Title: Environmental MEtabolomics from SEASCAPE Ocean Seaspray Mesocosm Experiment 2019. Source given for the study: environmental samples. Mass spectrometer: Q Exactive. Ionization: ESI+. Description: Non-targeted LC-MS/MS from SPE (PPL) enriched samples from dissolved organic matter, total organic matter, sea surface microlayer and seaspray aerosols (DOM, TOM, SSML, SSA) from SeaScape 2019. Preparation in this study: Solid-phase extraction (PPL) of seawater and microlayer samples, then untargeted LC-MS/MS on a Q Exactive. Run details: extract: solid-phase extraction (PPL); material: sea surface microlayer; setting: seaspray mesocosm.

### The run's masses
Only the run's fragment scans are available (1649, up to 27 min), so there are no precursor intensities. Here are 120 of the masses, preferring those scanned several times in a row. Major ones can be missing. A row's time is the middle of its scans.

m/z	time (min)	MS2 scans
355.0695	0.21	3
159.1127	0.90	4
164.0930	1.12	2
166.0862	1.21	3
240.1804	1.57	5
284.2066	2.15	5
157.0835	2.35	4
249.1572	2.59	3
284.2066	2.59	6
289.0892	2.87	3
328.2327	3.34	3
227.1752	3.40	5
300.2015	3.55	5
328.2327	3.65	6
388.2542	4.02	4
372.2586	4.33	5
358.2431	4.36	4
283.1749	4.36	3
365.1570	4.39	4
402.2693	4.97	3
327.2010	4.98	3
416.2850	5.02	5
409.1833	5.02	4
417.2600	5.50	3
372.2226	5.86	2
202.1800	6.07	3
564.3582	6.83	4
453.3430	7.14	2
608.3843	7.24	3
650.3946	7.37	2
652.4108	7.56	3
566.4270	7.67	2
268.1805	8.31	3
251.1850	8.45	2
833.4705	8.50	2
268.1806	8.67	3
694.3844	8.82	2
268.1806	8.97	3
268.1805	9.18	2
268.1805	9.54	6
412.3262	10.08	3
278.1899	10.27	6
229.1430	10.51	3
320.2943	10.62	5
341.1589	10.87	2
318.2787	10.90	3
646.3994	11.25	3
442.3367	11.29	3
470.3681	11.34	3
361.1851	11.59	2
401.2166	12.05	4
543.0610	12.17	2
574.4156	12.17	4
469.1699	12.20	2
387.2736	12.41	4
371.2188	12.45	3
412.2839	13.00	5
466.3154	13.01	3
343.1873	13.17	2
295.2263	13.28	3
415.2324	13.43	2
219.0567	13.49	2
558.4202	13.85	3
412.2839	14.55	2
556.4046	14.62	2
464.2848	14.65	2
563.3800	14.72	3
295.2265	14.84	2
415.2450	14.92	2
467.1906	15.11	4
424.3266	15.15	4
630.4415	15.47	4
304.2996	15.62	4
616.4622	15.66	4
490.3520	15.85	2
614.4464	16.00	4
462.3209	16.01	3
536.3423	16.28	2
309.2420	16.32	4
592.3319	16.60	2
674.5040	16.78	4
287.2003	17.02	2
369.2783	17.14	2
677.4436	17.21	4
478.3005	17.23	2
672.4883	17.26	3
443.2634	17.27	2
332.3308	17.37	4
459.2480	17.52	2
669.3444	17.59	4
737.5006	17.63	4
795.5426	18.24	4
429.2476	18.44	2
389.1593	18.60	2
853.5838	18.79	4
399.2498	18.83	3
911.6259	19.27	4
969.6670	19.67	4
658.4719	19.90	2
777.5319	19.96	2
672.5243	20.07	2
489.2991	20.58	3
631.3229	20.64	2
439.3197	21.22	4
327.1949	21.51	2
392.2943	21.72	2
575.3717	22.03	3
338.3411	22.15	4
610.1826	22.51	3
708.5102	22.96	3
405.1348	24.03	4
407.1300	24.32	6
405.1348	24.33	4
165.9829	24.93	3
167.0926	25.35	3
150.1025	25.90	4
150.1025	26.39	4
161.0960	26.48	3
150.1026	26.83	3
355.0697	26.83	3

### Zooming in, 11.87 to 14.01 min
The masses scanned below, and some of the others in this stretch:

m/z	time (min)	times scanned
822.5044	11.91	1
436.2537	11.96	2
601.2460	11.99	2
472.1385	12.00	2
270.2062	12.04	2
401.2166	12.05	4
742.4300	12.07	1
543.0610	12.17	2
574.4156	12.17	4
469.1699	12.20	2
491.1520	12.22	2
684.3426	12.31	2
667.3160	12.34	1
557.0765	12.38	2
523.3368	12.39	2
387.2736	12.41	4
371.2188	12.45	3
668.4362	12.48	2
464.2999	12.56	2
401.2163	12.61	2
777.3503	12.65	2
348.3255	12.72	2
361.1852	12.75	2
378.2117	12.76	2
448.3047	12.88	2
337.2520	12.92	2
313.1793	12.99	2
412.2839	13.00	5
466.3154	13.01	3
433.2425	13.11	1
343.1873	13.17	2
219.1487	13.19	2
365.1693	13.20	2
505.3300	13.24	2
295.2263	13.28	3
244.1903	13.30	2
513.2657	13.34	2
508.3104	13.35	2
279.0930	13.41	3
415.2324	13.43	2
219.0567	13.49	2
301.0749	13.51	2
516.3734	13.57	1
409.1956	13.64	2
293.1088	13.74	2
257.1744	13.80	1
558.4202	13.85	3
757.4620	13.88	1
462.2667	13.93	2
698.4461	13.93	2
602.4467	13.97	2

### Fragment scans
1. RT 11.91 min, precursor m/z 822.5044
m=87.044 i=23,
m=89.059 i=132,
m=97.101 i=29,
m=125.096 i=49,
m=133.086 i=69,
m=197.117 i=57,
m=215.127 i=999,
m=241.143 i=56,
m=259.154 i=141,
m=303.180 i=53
Ion C37H76NO18+, likely [M+NH4]+ of C37H72O18; structure open. (p = 0.95).
Chance of each structure for C37H72O18 [M+NH4]+: O=C(O)CCCCCCCC(=O)OCCOCCOCCOCCOCCOCCOCCOCCOCCOCCOCCOCCOCCOCCO (in silico), p=0.17; other, p=0.83
Annotated peaks: 89.059 C4H9O2+; 125.096 C8H13O+; 133.086 C6H13O3+; 197.117 C11H17O3+; 215.127 C11H19O4+; 241.143 C13H21O4+; 259.154 C13H23O5+; 303.180 C15H27O6+

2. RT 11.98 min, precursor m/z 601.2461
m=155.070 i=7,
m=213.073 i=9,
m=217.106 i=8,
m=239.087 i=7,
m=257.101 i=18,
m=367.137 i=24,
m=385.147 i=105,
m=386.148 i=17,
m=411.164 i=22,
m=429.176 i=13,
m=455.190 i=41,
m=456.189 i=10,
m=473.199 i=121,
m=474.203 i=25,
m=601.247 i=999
Ion C26H42NaO14+, likely [M+Na]+ of C26H42O14; structure open. (p = 0.99). Class: Carboxylic acids and derivatives.
Chance of each structure for C26H42O14 [M+Na]+: O=C(O)CCCCC(=O)OCCOCCOC(=O)CCCCC(=O)OCCOCCOC(=O)CCCCC(=O)O (in silico), p=0.15; other, p=0.85
Annotated peaks: 155.070 C8H11O3+; 213.073 C8H14NaO5+; 217.106 C10H17O5+; 257.101 C12H17O6+; 367.137 C18H23O8+; 385.147 C16H26NaO9+; 411.164 C20H27O9+; 455.190 C22H31O10+; 601.247 C26H42NaO14+ precursor

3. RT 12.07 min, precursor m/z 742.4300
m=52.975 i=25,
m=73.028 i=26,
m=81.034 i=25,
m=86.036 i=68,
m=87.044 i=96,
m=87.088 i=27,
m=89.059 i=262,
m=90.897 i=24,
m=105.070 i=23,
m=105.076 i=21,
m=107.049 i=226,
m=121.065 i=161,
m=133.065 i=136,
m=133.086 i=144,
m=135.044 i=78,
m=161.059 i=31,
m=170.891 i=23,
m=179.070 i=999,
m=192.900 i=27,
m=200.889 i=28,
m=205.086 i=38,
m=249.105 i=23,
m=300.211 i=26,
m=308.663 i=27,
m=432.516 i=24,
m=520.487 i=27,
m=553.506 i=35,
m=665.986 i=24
Small ions: 133.086 C6H13O3+, 121.065 C8H9O+, 107.049 C7H7O+, 89.059 C4H9O2+, 87.044 C4H7O2+. Possible markers: 89.059 (polyethylene glycol unit). No formula scored well. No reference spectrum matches.

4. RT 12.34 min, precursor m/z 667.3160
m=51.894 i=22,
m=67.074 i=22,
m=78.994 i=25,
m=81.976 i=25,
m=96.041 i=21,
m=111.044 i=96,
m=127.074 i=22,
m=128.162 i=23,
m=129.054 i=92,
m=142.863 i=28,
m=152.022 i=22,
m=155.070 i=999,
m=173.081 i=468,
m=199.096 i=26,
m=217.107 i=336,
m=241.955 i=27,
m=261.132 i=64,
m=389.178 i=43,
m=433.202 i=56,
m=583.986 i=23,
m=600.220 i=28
Ion C30H51O16+, likely [M+H]+ of C30H50O16; structure open. (p = 0.94). Class: Carboxylic acids and derivatives.
Annotated peaks: 111.044 C6H7O2+; 129.054 C6H9O3+; 155.070 C8H11O3+; 173.081 C8H13O4+; 217.107 C10H17O5+

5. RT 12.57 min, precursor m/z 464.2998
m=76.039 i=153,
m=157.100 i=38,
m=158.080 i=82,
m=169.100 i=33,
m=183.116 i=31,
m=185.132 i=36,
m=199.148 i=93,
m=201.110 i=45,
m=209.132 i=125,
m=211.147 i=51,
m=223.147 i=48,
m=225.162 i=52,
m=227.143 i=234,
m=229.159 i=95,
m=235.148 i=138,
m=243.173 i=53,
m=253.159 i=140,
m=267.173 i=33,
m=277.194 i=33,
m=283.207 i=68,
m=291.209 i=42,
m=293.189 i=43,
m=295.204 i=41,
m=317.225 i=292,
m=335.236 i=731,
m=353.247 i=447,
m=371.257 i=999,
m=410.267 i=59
Tentatively 7-oxo-glycodeoxycholate, CC(CCC(=O)NCC(=O)O)C1CCC2C3C(=O)CC4CC(O)CCC4(C)C3CC(O)C12C or a related isomer (C26H41NO6, [M+H]+). (p = 0.51). Class: Steroids and steroid derivatives.
Chance of each structure for C26H41NO6 [M+H]+: 7-oxo-glycodeoxycholate, CC(CCC(=O)NCC(=O)O)C1CCC2C3C(=O)CC4CC(O)CCC4(C)C3CC(O)C12C, p=0.29; other, p=0.71
Annotated peaks: 76.039 C2H6NO2+; 158.080 C7H12NO3+; 199.148 C15H19+; 209.132 C16H17+; 211.147 C16H19+; 223.147 C17H19+; 227.143 C16H19O+; 229.159 C16H21O+; 235.148 C18H19+; 243.173 C17H23O+; 253.159 C18H21O+; 317.225 C24H29+; 335.236 C24H31O+; 353.247 C24H33O2+; 371.257 C24H35O3+ (C2H7NO3 lost); 410.267 C26H36NO3+ (3 H2O lost)

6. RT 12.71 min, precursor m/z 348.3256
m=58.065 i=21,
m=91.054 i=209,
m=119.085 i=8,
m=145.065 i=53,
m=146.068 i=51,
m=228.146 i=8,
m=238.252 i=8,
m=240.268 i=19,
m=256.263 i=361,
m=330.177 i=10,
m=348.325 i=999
Composition C23H42NO+; not identified further. (p = 1.00). Class: Benzene and substituted derivatives.
Annotated peaks: 58.065 C3H8N+; 91.054 C7H7+; 240.268 C16H34N+; 256.263 C16H34NO+ (C7H8 lost); 348.325 C23H42NO+ precursor

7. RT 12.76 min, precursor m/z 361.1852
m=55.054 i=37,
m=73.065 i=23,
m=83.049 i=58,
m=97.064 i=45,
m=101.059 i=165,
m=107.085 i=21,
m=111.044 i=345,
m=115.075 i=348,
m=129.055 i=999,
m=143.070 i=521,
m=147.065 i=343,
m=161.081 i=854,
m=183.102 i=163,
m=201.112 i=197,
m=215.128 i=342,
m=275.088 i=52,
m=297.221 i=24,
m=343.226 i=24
Ion C17H29O8+, likely [M+H]+ of C17H28O8; structure open. (p = 0.96).
Annotated peaks: 83.049 C5H7O+; 97.064 C6H9O+; 101.059 C5H9O2+; 111.044 C6H7O2+; 115.075 C6H11O2+; 129.055 C6H9O3+; 143.070 C7H11O3+; 147.065 C6H11O4+; 161.081 C7H13O4+; 183.102 C10H15O3+; 201.112 C10H17O4+; 215.128 C11H19O4+

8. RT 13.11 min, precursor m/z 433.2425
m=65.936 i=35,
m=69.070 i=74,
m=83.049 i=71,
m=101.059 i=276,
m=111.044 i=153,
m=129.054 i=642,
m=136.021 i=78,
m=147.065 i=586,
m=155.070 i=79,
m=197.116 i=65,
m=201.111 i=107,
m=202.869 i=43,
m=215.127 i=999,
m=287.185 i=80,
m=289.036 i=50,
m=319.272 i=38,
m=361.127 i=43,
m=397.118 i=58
Composition C21H37O9+; not identified further. (p = 0.96).
Annotated peaks: 69.070 C5H9+; 83.049 C5H7O+; 101.059 C5H9O2+; 111.044 C6H7O2+; 129.054 C6H9O3+; 147.065 C6H11O4+; 155.070 C8H11O3+; 197.116 C11H17O3+; 201.111 C10H17O4+; 215.127 C11H19O4+; 287.185 C15H27O5+

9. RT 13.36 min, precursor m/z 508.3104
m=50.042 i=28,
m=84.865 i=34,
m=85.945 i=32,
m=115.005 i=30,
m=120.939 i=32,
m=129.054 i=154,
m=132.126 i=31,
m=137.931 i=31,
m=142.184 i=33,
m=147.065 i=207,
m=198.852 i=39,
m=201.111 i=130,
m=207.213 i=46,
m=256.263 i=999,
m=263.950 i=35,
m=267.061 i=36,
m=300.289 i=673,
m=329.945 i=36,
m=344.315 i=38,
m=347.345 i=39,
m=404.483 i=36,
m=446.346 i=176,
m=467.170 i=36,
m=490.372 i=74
Composition C24H46NO10+; not identified further. This ion alone may not settle the call. (p = 0.96).
Annotated peaks: 129.054 C6H9O3+; 147.065 C6H11O4+; 201.111 C10H17O4+; 256.263 C16H34NO+; 300.289 C18H38NO2+

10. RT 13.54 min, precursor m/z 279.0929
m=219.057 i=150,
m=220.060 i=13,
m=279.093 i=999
Ion formula probably C18H16OP+. This scan alone may not settle the call.

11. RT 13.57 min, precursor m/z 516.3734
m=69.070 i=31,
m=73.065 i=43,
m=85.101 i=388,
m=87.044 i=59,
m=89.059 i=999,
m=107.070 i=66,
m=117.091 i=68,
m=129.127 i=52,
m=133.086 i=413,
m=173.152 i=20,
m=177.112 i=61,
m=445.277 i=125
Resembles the [M+NH4]+ spectrum of Polidocanol (CCCCCCCCCCCCOCCOCCOCCOCCOCCOCCOCCOCCOCCO, m/z 600.4681); the precursor differs by -C6H12. (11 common, 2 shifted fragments) Likely C24H50O10, observed as [M+NH4]+. The formula is firmer than the structure.
Annotated peaks: 69.070 C5H9+; 73.065 C4H9O+; 85.101 C6H13+; 87.044 C4H7O2+; 89.059 C4H9O2+; 107.070 C4H11O3+; 117.091 C6H13O2+; 129.127 C8H17O+; 133.086 C6H13O3+; 177.112 C8H17O4+

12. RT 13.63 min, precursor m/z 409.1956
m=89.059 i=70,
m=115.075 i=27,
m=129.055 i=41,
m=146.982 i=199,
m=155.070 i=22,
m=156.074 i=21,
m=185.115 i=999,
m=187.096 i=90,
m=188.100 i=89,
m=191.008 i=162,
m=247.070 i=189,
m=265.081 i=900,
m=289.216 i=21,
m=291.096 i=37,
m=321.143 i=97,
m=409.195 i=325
[M+Na]+ of C16H35O8P; best candidate, uncertain: bis[2-(2-butoxyethoxy)ethyl] hydrogen phosphate, CCCCOCCOCCOP(=O)(O)OCCOCCOCCCC. (p = 0.68). Class: Organic phosphoric acids and derivatives.
Chance of each structure for C16H35O8P [M+Na]+: bis[2-(2-butoxyethoxy)ethyl] hydrogen phosphate, CCCCOCCOCCOP(=O)(O)OCCOCCOCCCC, p=0.68; other, p=0.32
Annotated peaks: 89.059 C4H9O2+; 129.055 C6H9O3+; 146.982 C2H5NaO4P+; 185.115 C8H18NaO3+; 187.096 C9H15O4+; 191.008 C4H9NaO5P+; 247.070 C8H17NaO5P+; 265.081 C8H19NaO6P+; 321.143 C12H27NaO6P+ (C4H8O2 lost); 409.195 C16H35NaO8P+ precursor

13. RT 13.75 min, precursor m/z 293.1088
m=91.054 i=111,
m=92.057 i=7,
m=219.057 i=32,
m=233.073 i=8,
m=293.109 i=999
Best structure, with high confidence: Benzyldiphenylphosphine oxide, O=P(Cc1ccccc1)(c1ccccc1)c1ccccc1 (C19H17OP, [M+H]+).

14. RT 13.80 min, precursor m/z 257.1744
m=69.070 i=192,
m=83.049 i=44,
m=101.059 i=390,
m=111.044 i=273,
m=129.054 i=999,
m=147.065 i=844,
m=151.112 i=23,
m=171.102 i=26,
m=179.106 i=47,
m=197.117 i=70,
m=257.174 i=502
Composition C14H25O4+; not identified further. (p = 1.00). Class: Fatty Acyls.
Annotated peaks: 69.070 C5H9+; 83.049 C5H7O+; 101.059 C5H9O2+; 111.044 C6H7O2+; 129.054 C6H9O3+; 147.065 C6H11O4+; 179.106 C11H15O2+; 197.117 C11H17O3+ (C3H8O lost); 257.174 C14H25O4+ precursor

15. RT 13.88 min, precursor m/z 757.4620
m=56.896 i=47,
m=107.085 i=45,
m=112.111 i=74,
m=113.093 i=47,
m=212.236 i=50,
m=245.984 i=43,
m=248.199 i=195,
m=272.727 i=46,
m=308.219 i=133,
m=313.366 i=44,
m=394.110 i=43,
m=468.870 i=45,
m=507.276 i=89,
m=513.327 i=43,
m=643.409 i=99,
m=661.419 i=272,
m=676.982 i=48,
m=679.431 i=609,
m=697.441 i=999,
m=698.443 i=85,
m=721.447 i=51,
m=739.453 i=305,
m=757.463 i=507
Ion C42H65N2O10+, likely [M+H]+ of C42H64N2O10; structure open. (p = 0.72).
Chance of each structure for C42H64N2O10 [M+H]+: CNCCNCC1(O)C2OC(=O)C=C2C2C(CC3(O)C2(C)CCC2C3(O)CC3CC(C(C)C4CCCC4)CCC4C(O)CCC2(C=O)C34OC(C)=O)C1O (in silico), p=0.05; CNCCNCC1(O)C2OC(=O)C=C2C2C(CC3(OC(C)=O)C2(C)CCC2C3(O)CC3CC(C(C)C4CCCC4)CCC4C(O)CCC2(C=O)C34O)C1O (in silico), p=0.03; CNCCNCC1(O)C2OC(=O)C=C2C2C(CC3(O)C2(C)CCC2C3(O)CC3CC(C(C)C4CCCC4)CCC4C(OC(C)=O)CCC2(C=O)C34O)C1O (in silico), p=0.03; other, p=0.89
Annotated peaks: 107.085 C8H11+; 112.111 C7H14N+; 212.236 C14H30N+; 643.409 C40H55N2O5+; 661.419 C40H57N2O6+; 679.431 C40H59N2O7+ (C2H6O3 lost); 697.441 C40H61N2O8+ (C2H4O2 lost); 739.453 C42H63N2O9+ (H2O lost); 757.463 C42H65N2O10+ precursor

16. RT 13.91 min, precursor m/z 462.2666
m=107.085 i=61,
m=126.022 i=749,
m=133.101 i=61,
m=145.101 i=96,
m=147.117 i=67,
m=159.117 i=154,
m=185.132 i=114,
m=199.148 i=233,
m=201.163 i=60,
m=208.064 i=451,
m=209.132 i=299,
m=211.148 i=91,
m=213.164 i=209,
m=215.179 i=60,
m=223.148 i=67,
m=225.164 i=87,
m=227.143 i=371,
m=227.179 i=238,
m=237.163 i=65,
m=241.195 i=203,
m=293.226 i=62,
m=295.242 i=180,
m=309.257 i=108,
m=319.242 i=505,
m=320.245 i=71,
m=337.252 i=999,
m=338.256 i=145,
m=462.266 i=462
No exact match. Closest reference: Taurodeoxycholic acid, CC(CCC(=O)NCCS(=O)(=O)O)C1CCC2C3CCC4CC(O)CCC4(C)C3CC(O)C12C ([M+H-2H2O]+ 464.2829), shifted by -2.0157 (-H2). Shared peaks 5, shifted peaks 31. Ion formula C26H40NO4S+. The link is tentative.
Annotated peaks: 107.085 C8H11+; 126.022 C2H8NO3S+; 133.101 C10H13+; 145.101 C11H13+; 147.117 C11H15+; 159.117 C12H15+; 185.132 C14H17+; 199.148 C15H19+; 201.163 C15H21+; 208.064 C7H14NO4S+; 209.132 C16H17+; 211.148 C16H19+; 213.164 C16H21+; 215.179 C16H23+; 223.148 C17H19+; 225.164 C17H21+; 227.143 C16H19O+; 227.179 C17H23+; 241.195 C18H25+; 319.242 C24H31+; 337.252 C24H33O+; 462.266 C26H40NO4S+ precursor

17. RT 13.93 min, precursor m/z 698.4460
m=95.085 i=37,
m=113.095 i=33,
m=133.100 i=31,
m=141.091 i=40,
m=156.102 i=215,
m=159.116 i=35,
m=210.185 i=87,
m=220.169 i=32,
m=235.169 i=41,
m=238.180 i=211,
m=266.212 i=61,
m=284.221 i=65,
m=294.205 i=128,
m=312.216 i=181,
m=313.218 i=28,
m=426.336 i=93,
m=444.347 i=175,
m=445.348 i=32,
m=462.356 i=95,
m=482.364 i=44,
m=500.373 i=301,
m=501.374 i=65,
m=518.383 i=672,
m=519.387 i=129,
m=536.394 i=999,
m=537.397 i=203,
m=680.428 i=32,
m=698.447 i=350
Mass differences fit C6H10O5 to 536.394, C6H12O6 to 518.383. Formula candidates: C37H64NO11+ 0.83. If C37H64NO11+: fragment formulas: 536.394 C31H54NO6+, 518.383 C31H52NO5+, 500.373 C31H50NO4+, 462.356 C28H48NO4+, 444.347 C28H46NO3+, 426.336 C28H44NO2+, 312.216 C17H30NO4+, 294.205 C17H28NO3+, 284.221 C16H30NO3+, 266.212 C16H28NO2+, 238.180 C14H24NO2+, 235.169 C15H23O2+, 210.185 C13H24NO+, 156.102 C8H14NO2+, 141.091 C8H13O2+. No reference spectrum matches.

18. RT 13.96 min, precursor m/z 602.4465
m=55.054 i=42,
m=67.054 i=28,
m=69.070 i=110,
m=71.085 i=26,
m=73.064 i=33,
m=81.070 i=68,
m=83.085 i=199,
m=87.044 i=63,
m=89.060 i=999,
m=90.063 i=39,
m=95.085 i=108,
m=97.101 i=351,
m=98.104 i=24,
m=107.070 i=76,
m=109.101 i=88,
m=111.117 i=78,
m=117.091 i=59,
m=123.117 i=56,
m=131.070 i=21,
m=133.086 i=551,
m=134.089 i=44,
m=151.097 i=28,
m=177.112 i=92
Ion C29H64NO11+, likely [M+NH4]+ of C29H60O11; structure open. (p = 0.97).
Chance of each structure for C29H60O11 [M+NH4]+: CCCCCCCCCCCCC(OO)OCCOCCOCCOCCOCCOCCOCCOCCO, p=0.17; OCCCCCCCCCCCOCCOCCOCCOCCOCCOCCOCCOCCOCCO (in silico), p=0.12; CCCCCCCCCC(O)COCCOCCOCCOCCOCCOCCOCCOCCOCCO, p=0.07; other, p=0.64
Annotated peaks: 55.054 C4H7+; 69.070 C5H9+; 81.070 C6H9+; 83.085 C6H11+; 87.044 C4H7O2+; 89.060 C4H9O2+; 95.085 C7H11+; 97.101 C7H13+; 107.070 C4H11O3+; 109.101 C8H13+; 111.117 C8H15+; 117.091 C6H13O2+; 123.117 C9H15+; 133.086 C6H13O3+; 177.112 C8H17O4+

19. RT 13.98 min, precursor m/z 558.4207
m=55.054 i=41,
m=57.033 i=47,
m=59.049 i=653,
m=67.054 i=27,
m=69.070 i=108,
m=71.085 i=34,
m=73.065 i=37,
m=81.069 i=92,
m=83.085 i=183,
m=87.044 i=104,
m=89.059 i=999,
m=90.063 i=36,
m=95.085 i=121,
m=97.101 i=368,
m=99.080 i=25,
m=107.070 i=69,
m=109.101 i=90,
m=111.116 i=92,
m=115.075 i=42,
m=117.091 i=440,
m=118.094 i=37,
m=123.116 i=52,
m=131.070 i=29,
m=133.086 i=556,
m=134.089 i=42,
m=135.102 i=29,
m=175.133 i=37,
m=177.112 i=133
Ion C27H60NO10+, likely [M+NH4]+ of C27H56O10; structure open. (p = 0.95). Class: Organooxygen compounds.
Chance of each structure for C27H56O10 [M+NH4]+: OCCCCCCCCCCCOCCOCCOCCOCCOCCOCCOCCOCCO (in silico), p=0.09; CCCCCCCCCC(O)COCCOCCOCCOCCOCCOCCOCCOCCO, p=0.06; other, p=0.85
Annotated peaks: 55.054 C4H7+; 57.033 C3H5O+; 59.049 C3H7O+; 69.070 C5H9+; 81.069 C6H9+; 83.085 C6H11+; 87.044 C4H7O2+; 89.059 C4H9O2+; 95.085 C7H11+; 97.101 C7H13+; 107.070 C4H11O3+; 109.101 C8H13+; 111.116 C8H15+; 115.075 C6H11O2+; 117.091 C6H13O2+; 123.116 C9H15+; 133.086 C6H13O3+; 177.112 C8H17O4+

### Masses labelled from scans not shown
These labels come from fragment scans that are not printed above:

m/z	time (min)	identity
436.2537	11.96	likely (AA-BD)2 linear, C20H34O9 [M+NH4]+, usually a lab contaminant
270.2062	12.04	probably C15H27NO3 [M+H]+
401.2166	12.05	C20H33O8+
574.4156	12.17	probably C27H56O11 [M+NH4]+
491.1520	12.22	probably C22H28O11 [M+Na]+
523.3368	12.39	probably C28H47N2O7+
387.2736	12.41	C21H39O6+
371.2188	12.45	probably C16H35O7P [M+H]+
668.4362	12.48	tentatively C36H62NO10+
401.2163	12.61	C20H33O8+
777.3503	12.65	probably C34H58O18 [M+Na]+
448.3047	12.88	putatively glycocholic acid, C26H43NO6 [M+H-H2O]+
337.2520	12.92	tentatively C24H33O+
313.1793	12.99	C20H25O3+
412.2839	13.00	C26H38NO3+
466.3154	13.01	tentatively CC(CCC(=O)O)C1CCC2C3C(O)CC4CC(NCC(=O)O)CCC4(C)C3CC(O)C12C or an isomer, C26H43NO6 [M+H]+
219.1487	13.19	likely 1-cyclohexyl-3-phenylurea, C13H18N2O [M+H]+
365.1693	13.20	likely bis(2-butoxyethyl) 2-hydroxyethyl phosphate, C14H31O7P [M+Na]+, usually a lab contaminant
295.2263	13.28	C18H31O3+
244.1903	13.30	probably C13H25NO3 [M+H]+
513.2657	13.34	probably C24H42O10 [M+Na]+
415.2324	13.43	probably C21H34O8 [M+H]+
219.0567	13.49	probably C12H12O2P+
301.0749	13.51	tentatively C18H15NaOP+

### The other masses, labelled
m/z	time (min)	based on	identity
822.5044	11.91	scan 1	probably C37H72O18 [M+NH4]+
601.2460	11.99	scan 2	probably C26H42O14 [M+Na]+
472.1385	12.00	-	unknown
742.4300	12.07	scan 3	unknown
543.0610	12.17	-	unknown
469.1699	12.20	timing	probably [M+H]+ of the molecule that gives 491.1520 (C22H28O11)
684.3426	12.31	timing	probably [M+NH4]+ of the molecule that gives 667.3160 (C30H50O16)
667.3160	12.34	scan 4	probably C30H50O16 [M+H]+
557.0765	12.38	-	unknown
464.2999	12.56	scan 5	tentatively 7-oxo-glycodeoxycholate or an isomer, C26H41NO6 [M+H]+
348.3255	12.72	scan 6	C23H42NO+
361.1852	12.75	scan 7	probably C17H28O8 [M+H]+
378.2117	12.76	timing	probably [M+NH4]+ of the molecule that gives 361.1852 (C17H28O8)
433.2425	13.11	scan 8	C21H37O9+
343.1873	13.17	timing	probably [M+H]+ of the molecule that gives 365.1693 (likely bis(2-butoxyethyl) 2-hydroxyethyl phosphate), usually a lab contaminant
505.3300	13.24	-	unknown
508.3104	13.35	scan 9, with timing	probably [M+NH4]+ of the molecule that gives 513.2657 (C24H42O10)
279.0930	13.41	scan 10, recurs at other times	tentatively C18H16OP+ (perhaps background, or a peak's tail)
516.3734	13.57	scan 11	probably C24H50O10 [M+NH4]+
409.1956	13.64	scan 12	tentatively bis[2-(2-butoxyethoxy)ethyl] hydrogen phosphate, C16H35O8P [M+Na]+, usually a lab contaminant
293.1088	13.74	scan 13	likely Benzyldiphenylphosphine oxide, C19H17OP [M+H]+, usually a lab contaminant
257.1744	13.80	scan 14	C14H25O4+
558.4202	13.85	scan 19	probably C27H56O10 [M+NH4]+
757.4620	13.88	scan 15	probably C42H64N2O10 [M+H]+
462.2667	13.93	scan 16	C26H40NO4S+
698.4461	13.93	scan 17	unknown
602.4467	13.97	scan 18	probably C29H60O11 [M+NH4]+

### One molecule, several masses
- At 12.22 min, 2 masses probably come from one molecule, C22H28O11: 491.1520 [M+Na]+ and 469.1699 [M+H]+.
- At 12.34 min, 2 masses probably come from one molecule, C30H50O16: 667.3160 [M+H]+ and 684.3426 [M+NH4]+.
- At 12.75 min, 2 masses probably come from one molecule, C17H28O8: 361.1852 [M+H]+ and 378.2117 [M+NH4]+.
- At 13.20 min, 2 masses probably come from one molecule, likely bis(2-butoxyethyl) 2-hydroxyethyl phosphate (C14H31O7P), usually a lab contaminant: 365.1693 [M+Na]+ and 343.1873 [M+H]+.
- At 13.34 min, 2 masses probably come from one molecule, C24H42O10: 513.2657 [M+Na]+ and 508.3104 [M+NH4]+.